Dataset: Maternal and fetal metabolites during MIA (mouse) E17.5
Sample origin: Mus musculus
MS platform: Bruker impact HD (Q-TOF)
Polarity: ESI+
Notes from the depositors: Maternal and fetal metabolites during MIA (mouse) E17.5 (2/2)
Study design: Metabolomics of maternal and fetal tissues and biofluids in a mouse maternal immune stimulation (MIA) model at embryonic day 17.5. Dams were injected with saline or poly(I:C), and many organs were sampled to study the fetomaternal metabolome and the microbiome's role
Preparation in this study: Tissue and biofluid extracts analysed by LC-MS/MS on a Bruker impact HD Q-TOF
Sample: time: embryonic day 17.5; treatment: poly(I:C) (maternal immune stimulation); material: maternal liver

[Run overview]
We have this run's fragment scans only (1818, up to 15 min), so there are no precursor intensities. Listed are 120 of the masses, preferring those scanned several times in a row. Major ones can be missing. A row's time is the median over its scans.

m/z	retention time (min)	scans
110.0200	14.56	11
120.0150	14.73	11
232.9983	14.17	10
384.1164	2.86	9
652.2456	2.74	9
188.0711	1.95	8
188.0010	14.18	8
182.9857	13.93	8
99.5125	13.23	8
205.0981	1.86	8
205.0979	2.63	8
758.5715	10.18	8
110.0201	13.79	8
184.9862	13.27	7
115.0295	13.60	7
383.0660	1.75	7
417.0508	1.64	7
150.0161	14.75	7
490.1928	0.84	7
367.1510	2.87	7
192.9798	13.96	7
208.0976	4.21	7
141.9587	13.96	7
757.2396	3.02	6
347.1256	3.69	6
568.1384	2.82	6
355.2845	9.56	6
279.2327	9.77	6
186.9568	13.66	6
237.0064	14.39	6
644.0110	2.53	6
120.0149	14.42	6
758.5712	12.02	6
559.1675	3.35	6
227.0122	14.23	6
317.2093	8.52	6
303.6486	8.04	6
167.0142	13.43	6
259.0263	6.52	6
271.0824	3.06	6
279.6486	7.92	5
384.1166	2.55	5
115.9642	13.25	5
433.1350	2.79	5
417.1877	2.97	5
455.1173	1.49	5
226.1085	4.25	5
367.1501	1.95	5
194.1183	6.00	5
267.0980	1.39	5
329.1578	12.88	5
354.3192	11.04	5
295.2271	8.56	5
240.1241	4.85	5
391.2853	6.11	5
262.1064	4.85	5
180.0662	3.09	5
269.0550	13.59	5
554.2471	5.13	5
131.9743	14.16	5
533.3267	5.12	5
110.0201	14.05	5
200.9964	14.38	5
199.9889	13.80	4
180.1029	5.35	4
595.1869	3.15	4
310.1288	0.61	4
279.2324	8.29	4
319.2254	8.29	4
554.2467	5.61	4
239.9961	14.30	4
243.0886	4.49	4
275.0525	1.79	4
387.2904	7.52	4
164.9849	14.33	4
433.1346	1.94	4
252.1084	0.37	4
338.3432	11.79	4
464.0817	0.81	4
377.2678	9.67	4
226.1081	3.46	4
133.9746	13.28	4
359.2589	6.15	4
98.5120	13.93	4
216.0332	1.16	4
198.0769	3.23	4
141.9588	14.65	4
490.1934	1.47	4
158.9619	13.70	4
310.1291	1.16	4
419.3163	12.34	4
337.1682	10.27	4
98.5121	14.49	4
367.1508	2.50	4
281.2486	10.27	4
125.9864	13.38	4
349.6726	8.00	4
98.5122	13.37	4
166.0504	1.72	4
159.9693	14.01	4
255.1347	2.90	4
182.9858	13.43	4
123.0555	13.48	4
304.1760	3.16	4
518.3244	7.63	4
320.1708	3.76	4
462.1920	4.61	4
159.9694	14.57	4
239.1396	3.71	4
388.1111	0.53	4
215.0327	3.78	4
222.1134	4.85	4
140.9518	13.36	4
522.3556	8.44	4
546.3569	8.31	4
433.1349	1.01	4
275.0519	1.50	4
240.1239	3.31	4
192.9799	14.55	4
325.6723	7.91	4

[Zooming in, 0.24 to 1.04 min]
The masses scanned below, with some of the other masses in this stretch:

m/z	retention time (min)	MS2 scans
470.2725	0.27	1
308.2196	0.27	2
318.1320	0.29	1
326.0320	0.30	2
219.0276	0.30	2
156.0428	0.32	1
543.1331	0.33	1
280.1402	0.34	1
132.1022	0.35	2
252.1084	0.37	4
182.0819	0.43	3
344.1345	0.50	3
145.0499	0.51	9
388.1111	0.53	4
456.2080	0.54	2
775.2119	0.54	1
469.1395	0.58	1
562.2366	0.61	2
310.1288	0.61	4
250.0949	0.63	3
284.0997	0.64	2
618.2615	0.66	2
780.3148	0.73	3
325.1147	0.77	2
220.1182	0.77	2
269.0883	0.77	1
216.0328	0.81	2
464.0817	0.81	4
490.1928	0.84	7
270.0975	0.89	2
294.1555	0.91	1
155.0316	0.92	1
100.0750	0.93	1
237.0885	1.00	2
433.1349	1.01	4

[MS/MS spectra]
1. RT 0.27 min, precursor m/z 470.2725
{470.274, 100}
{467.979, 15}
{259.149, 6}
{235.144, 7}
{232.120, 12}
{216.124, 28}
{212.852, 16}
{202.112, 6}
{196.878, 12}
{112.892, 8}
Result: Not annotated.

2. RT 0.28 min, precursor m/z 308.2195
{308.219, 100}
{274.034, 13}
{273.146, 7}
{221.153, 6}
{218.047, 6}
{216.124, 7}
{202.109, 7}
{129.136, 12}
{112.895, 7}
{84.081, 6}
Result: Best ion formula, uncertain: C13H30N3O5+. A better scan would help confirm this.

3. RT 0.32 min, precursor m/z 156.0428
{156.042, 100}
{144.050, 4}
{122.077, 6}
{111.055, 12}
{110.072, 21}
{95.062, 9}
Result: Not annotated.

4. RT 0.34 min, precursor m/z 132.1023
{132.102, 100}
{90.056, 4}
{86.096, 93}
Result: Ion C6H14NO2+, likely [M+H]+ of C6H13NO2; structure open. (p = 0.99). Likely class: Carboxylic acids and derivatives.
Structure candidates for C6H13NO2 [M+H]+, most likely first: 2-(propylamino)propanoic acid, CCCNC(C)C(=O)O 0.10; Leucine, CC(C)CC(N)C(=O)O 0.09; none of these 0.81
Peaks: m/z 86.096 C5H12N+ (loss of CH2O2); m/z 90.056 C3H8NO2+ (loss of C3H6); m/z 132.102 precursor

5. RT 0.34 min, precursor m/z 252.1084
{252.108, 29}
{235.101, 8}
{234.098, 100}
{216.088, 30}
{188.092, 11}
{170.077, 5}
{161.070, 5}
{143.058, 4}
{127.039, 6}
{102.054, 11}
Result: Composition C9H18NO7+; not identified further. (p = 1.00).
Peaks: m/z 102.054 C4H8NO2+ (loss of C5H10O5); m/z 127.039 C6H7O3+; m/z 188.092 C8H14NO4+ (loss of CH2O2 + H2O); m/z 216.088 C9H14NO5+ (loss of 2 H2O); m/z 234.098 C9H16NO6+ (loss of H2O); m/z 252.108 precursor

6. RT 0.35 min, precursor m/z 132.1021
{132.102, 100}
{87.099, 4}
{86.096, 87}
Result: Ion C6H14NO2+, likely [M+H]+ of C6H13NO2; structure open. (p = 0.99). Likely class: Carboxylic acids and derivatives.
Structure candidates for C6H13NO2 [M+H]+, most likely first: 2-(propylamino)propanoic acid, CCCNC(C)C(=O)O 0.10; Leucine, CC(C)CC(N)C(=O)O 0.09; none of these 0.81
Peaks: m/z 86.096 C5H12N+ (loss of CH2O2); m/z 132.102 precursor

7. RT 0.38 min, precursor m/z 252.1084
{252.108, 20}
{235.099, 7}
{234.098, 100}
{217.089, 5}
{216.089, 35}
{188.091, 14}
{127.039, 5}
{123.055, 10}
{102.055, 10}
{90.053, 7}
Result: Composition C9H18NO7+; not identified further. (p = 1.00). Likely class: Carboxylic acids and derivatives.
Peaks: m/z 102.055 C4H8NO2+ (loss of C5H10O5); m/z 127.039 C6H7O3+; m/z 188.091 C8H14NO4+ (loss of CH2O2 + H2O); m/z 216.089 C9H14NO5+ (loss of 2 H2O); m/z 234.098 C9H16NO6+ (loss of H2O); m/z 252.108 precursor

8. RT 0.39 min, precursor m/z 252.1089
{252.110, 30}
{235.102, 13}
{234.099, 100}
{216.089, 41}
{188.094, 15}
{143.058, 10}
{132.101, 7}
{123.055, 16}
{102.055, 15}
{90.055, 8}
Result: Ion C9H18NO7+, likely [M+H]+ of C9H17NO7; structure open. (p = 0.96). Likely class: Carboxylic acids and derivatives.
Structure candidates for C9H17NO7 [M+H]+, most likely first: N-(1-Deoxy-1-fructosyl)alanine, CC(NCC1(O)OC(CO)C(O)C1O)C(=O)O 0.21; N-(1-deoxy-fructopyranos-1-yl)-alanine betaine, CC(NCC1(O)OCC(O)C(O)C1O)C(=O)O 0.16; CC(NC(C=O)C(O)C(O)C(O)CO)C(=O)O 0.14; CC(NCC(=O)C(O)C(O)C(O)CO)C(=O)O 0.04; none of these 0.45
Peaks: m/z 90.055 C3H8NO2+ (loss of C6H10O5); m/z 102.055 C4H8NO2+ (loss of C5H10O5); m/z 132.101 C6H14NO2+ (loss of C3H4O5); m/z 216.089 C9H14NO5+ (loss of 2 H2O); m/z 234.099 C9H16NO6+ (loss of H2O); m/z 252.110 precursor

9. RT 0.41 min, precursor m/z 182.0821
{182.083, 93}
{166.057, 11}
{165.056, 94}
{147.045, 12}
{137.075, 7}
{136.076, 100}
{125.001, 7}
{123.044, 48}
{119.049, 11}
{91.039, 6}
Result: Level 2: Tyrosine | C9H11NO3 | [M+H]+ | C(=O)(O)C(N)Cc1ccc(O)cc1. Compound class: Carboxylic acids and derivatives.
Peaks: m/z 119.049 C8H7O+ (loss of CH5NO2); m/z 123.044 C7H7O2+ (loss of C2H5NO); m/z 136.076 C8H10NO+ (loss of CH2O2); m/z 147.045 C9H7O2+ (loss of H2O + NH3); m/z 165.056 C9H9O3+ (loss of NH3); m/z 182.083 precursor

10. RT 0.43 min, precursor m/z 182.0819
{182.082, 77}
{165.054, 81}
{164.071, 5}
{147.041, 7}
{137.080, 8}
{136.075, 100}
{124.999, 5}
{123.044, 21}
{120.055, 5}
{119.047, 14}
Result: Putatively Tyrosine (C9H11NO3, [M+H]+): NC(Cc1ccc(O)cc1)C(=O)O.
Peaks: m/z 123.044 C7H7O2+ (loss of C2H5NO); m/z 136.075 C8H10NO+ (loss of CH2O2); m/z 165.054 C9H9O3+ (loss of NH3); m/z 182.082 precursor

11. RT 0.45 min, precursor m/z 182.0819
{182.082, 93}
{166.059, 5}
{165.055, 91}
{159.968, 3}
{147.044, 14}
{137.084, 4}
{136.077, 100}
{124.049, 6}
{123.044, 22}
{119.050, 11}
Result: [M+H]+ of Tyrosine (C9H11NO3); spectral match. Oc1ccc(CC(N)C(=O)O)cc1 Stereochemistry is not determined. Class: Organic acids and derivatives > Carboxylic acids and derivatives.
Peaks: m/z 119.050 C8H7O+ (loss of CH5NO2); m/z 123.044 C7H7O2+ (loss of C2H5NO); m/z 136.077 C8H10NO+ (loss of CH2O2); m/z 147.044 C9H7O2+ (loss of H2O + NH3); m/z 165.055 C9H9O3+ (loss of NH3); m/z 182.082 precursor

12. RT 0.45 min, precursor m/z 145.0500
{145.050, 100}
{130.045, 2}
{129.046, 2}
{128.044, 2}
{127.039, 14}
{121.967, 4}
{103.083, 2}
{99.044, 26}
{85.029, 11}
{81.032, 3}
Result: Composition C6H9O4+; not identified further. (p = 1.00).
Peaks: m/z 81.032 C5H5O+ (loss of CH2O2 + H2O); m/z 85.029 C4H5O2+ (loss of C2H4O2); m/z 99.044 C5H7O2+ (loss of CH2O2); m/z 127.039 C6H7O3+ (loss of H2O); m/z 145.050 precursor

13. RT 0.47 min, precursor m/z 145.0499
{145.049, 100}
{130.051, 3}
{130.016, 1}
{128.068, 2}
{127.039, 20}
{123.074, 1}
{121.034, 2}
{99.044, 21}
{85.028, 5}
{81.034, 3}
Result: Composition C6H9O4+; not identified further. (p = 1.00).
Peaks: m/z 81.034 C5H5O+ (loss of CH2O2 + H2O); m/z 85.028 C4H5O2+ (loss of C2H4O2); m/z 99.044 C5H7O2+ (loss of CH2O2); m/z 127.039 C6H7O3+ (loss of H2O); m/z 145.049 precursor

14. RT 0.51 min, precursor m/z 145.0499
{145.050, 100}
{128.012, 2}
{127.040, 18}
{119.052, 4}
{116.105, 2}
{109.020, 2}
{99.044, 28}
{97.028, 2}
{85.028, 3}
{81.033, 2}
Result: Composition C6H9O4+; not identified further. (p = 1.00).
Peaks: m/z 81.033 C5H5O+ (loss of CH2O2 + H2O); m/z 85.028 C4H5O2+ (loss of C2H4O2); m/z 97.028 C5H5O2+ (loss of CH4O2); m/z 99.044 C5H7O2+ (loss of CH2O2); m/z 127.040 C6H7O3+ (loss of H2O); m/z 145.050 precursor

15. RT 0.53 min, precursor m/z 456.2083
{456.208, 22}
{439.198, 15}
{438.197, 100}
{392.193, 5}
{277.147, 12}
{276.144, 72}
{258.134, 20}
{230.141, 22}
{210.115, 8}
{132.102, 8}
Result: Ion C18H34NO12+, likely [M+H]+ of C18H33NO12; structure open. (p = 0.96).
Peaks: m/z 132.102 C6H14NO2+; m/z 258.134 C12H20NO5+ (loss of C6H14O7); m/z 276.144 C12H22NO6+ (loss of C6H12O6); m/z 392.193 C17H30NO9+ (loss of CH2O2 + H2O); m/z 438.197 C18H32NO11+ (loss of H2O); m/z 456.208 precursor

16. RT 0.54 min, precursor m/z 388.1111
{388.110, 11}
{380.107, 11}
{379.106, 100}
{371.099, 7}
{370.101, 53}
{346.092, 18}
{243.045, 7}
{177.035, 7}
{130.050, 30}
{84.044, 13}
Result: Precursor loses H2O to 370.101. Small ions: 130.050 C5H8NO3+, 84.044 C4H6NO+.

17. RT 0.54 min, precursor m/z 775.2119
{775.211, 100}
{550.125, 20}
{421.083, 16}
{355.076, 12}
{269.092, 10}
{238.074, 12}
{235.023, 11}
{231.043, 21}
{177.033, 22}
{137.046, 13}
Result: Best ion formula, uncertain: C26H43N6O17S2+. (p = 0.59).
Structure candidates for C26H42N6O17S2 [M+H]+, most likely first: NC(CCC(=O)NC(CSSCC(NC(=O)CCC(NCC(=O)C(O)C(O)C(O)CO)C(=O)O)C(=O)NCC(=O)O)C(=O)NCC(=O)O)C(=O)O (in silico) 0.17; none of these 0.83

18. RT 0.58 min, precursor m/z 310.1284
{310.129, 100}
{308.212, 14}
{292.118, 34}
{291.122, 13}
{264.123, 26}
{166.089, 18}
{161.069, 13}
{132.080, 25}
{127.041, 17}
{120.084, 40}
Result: Best ion formula, uncertain: C15H20NO6+.

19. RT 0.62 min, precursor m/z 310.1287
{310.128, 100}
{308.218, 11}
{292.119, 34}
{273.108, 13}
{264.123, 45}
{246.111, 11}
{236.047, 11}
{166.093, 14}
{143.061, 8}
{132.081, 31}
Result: Composition C15H20NO6+; not identified further. (p = 0.94).
Peaks: m/z 132.081 C9H10N+ (loss of C6H10O6); m/z 246.111 C14H16NO3+ (loss of CH2O2 + H2O); m/z 264.123 C14H18NO4+ (loss of CH2O2); m/z 292.119 C15H18NO5+ (loss of H2O); m/z 310.128 precursor

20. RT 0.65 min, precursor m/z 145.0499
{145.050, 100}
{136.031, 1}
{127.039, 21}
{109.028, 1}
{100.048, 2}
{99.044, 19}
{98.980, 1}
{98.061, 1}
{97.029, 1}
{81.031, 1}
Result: Composition C6H9O4+; not identified further. (p = 1.00).
Peaks: m/z 97.029 C5H5O2+ (loss of CH4O2); m/z 99.044 C5H7O2+ (loss of CH2O2); m/z 109.028 C6H5O2+ (loss of 2 H2O); m/z 127.039 C6H7O3+ (loss of H2O); m/z 145.050 precursor

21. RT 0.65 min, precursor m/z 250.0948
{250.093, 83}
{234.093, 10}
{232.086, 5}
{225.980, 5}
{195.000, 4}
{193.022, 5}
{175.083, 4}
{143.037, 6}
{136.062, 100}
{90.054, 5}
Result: Unassigned.

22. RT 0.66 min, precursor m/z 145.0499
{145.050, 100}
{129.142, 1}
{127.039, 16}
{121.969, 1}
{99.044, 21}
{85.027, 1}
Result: Composition C6H9O4+; not identified further. (p = 1.00).
Peaks: m/z 85.027 C4H5O2+ (loss of C2H4O2); m/z 99.044 C5H7O2+ (loss of CH2O2); m/z 127.039 C6H7O3+ (loss of H2O); m/z 145.050 precursor

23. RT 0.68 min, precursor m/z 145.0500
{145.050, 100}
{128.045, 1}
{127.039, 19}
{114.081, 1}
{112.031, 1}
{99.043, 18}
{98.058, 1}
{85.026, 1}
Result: Composition C6H9O4+; not identified further. (p = 1.00).
Peaks: m/z 99.043 C5H7O2+ (loss of CH2O2); m/z 127.039 C6H7O3+ (loss of H2O); m/z 145.050 precursor

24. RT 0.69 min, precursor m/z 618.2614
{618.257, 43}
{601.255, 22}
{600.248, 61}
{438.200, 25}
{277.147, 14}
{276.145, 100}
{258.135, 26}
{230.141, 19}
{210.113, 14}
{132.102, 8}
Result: Ion C24H44NO17+, likely [M+H]+ of C24H43NO17; structure open. (p = 0.86).
Peaks: m/z 132.102 C6H14NO2+; m/z 210.113 C11H16NO3+; m/z 230.141 C11H20NO4+; m/z 258.135 C12H20NO5+; m/z 276.145 C12H22NO6+; m/z 438.200 C18H32NO11+ (loss of C6H12O6); m/z 600.248 C24H42NO16+ (loss of H2O); m/z 618.257 precursor

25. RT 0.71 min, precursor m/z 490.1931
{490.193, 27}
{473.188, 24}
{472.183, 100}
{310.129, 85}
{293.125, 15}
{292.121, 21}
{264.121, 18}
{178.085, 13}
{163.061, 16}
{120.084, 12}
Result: Ion C21H32NO12+, likely [M+H]+ of C21H31NO12; structure open. (p = 0.94).
Peaks: m/z 163.061 C6H11O5+; m/z 178.085 C10H12NO2+; m/z 292.121 C15H18NO5+ (loss of C6H14O7); m/z 293.125 C12H21O8+ (loss of C9H11NO4); m/z 310.129 C15H20NO6+ (loss of C6H12O6); m/z 472.183 C21H30NO11+ (loss of H2O); m/z 490.193 precursor

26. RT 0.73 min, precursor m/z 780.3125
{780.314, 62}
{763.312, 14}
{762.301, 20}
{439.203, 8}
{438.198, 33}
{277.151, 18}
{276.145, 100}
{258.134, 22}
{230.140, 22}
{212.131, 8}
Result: Ion C30H54NO22+, likely [M+H]+ of C30H53NO22; structure open. (p = 0.84). Likely class: Organooxygen compounds.
Peaks: m/z 230.140 C11H20NO4+; m/z 258.134 C12H20NO5+; m/z 276.145 C12H22NO6+; m/z 438.198 C18H32NO11+; m/z 762.301 C30H52NO21+ (loss of H2O); m/z 780.314 precursor

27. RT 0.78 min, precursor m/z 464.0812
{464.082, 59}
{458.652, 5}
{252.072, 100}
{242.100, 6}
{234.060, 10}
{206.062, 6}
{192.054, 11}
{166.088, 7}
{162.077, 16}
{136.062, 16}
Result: Level 3: C14H18N5O11P | [M+H]+ | 2-[[9-[(2S,3S,4R,5R)-3,4-dihydroxy-5-(phosphonooxymethyl)oxolan-2-yl]purin-6-yl]amino]butanedioic acid or isomer | O=C(O)CC(Nc1ncnc2c1ncn2C1OC(COP(=O)(O)O)C(O)C1O)C(=O)O.
Peaks: m/z 192.054 C5H11N3O3P+

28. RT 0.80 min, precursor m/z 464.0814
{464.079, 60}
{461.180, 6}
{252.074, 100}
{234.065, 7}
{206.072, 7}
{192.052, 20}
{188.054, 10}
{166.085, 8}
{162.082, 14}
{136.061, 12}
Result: [M+H]+ of C14H18N5O11P: N(6)-(1,2-dicarboxyethyl)-AMP, O=C(O)CC(Nc1ncnc2c1ncn2C1OC(COP(=O)(O)O)C(O)C1O)C(=O)O. (p = 0.93).
Structure candidates for C14H18N5O11P [M+H]+, most likely first: N(6)-(1,2-dicarboxyethyl)-AMP, O=C(O)CC(Nc1ncnc2c1ncn2C1OC(COP(=O)(O)O)C(O)C1O)C(=O)O 0.93; none of these 0.07

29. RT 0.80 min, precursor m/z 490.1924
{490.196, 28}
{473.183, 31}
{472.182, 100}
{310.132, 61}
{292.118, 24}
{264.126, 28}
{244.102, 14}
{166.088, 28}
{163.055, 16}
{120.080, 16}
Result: Ion C21H32NO12+, likely [M+H]+ of C21H31NO12; structure open. (p = 0.94).
Peaks: m/z 120.080 C8H10N+; m/z 163.055 C13H7+; m/z 244.102 C7H18NO8+; m/z 292.118 C15H18NO5+ (loss of C6H14O7); m/z 472.182 C21H30NO11+ (loss of H2O); m/z 490.196 precursor

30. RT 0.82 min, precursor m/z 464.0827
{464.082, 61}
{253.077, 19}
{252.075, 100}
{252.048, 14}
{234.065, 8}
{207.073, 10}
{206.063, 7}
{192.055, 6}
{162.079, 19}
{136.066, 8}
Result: [M+H]+ of C14H18N5O11P: N(6)-(1,2-dicarboxyethyl)-AMP, O=C(O)CC(Nc1ncnc2c1ncn2C1OC(COP(=O)(O)O)C(O)C1O)C(=O)O. (p = 0.97).
Structure candidates for C14H18N5O11P [M+H]+, most likely first: N(6)-(1,2-dicarboxyethyl)-AMP, O=C(O)CC(Nc1ncnc2c1ncn2C1OC(COP(=O)(O)O)C(O)C1O)C(=O)O 0.97; none of these 0.03
Peaks: m/z 207.073 C5H11N4O5+; m/z 464.082 precursor

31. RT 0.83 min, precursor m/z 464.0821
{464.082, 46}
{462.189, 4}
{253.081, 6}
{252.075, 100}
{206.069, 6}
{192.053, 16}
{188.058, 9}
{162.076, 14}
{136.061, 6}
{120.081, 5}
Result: C14H18N5O11P, [M+H]+: 2-[[9-[(2S,3S,4R,5R)-3,4-dihydroxy-5-(phosphonooxymethyl)oxolan-2-yl]purin-6-yl]amino]butanedioic acid or an isomer (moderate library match). O=C(O)CC(Nc1ncnc2c1ncn2C1OC(COP(=O)(O)O)C(O)C1O)C(=O)O. Class: Nucleosides, nucleotides, and analogues > Purine nucleotides.

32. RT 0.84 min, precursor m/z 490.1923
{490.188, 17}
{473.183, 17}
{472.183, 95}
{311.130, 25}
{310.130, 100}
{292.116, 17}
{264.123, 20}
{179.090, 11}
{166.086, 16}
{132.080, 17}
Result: Ion C21H32NO12+, likely [M+H]+ of C21H31NO12; structure open. (p = 0.93).
Peaks: m/z 132.080 C9H10N+; m/z 166.086 C9H12NO2+; m/z 264.123 C14H18NO4+; m/z 310.130 C15H20NO6+ (loss of C6H12O6); m/z 311.130 C19H19O4+; m/z 472.183 C21H30NO11+ (loss of H2O); m/z 490.188 precursor

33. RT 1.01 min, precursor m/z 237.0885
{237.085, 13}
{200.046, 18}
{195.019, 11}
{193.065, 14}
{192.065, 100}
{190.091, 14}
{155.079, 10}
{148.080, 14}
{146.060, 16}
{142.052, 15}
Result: Best ion formula, uncertain: C11H13N2O4+. A better scan would help confirm this. (p = 0.80).
Peaks: m/z 146.060 C9H8NO+ (loss of C2H5NO3); m/z 192.065 C10H10NO3+ (loss of CH3NO); m/z 237.085 precursor

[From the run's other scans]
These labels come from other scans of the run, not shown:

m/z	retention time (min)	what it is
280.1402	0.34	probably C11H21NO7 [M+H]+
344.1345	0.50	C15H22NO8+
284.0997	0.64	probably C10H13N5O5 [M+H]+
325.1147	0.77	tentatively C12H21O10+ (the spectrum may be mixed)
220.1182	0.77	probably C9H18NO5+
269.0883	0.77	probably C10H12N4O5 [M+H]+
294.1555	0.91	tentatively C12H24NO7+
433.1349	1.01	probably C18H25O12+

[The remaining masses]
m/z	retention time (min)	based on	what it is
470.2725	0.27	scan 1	not assigned
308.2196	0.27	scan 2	tentatively C13H30N3O5+
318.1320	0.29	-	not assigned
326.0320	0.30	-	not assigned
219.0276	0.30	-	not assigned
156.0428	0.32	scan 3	not assigned
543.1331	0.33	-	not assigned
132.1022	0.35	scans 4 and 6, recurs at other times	probably C6H13NO2 [M+H]+ (perhaps background, or a peak's tail)
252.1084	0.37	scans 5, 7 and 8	probably C9H17NO7 [M+H]+
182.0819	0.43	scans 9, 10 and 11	putatively Tyrosine, C9H11NO3 [M+H]+
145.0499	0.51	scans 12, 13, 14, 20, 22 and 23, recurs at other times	C6H9O4+ (perhaps background, or a peak's tail)
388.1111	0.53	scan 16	not assigned
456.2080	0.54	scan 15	probably C18H33NO12 [M+H]+
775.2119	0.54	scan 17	tentatively C26H43N6O17S2+
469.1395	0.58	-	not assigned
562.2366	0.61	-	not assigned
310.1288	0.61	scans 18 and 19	tentatively C15H20NO6+
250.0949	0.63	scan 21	not assigned
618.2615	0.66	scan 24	probably C24H43NO17 [M+H]+
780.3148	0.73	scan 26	probably C30H53NO22 [M+H]+
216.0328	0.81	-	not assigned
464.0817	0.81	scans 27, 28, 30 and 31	N(6)-(1,2-dicarboxyethyl)-AMP, C14H18N5O11P [M+H]+
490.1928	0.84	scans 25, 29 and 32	probably C21H31NO12 [M+H]+
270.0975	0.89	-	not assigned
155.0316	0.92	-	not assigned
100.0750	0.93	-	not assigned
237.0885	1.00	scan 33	tentatively C11H13N2O4+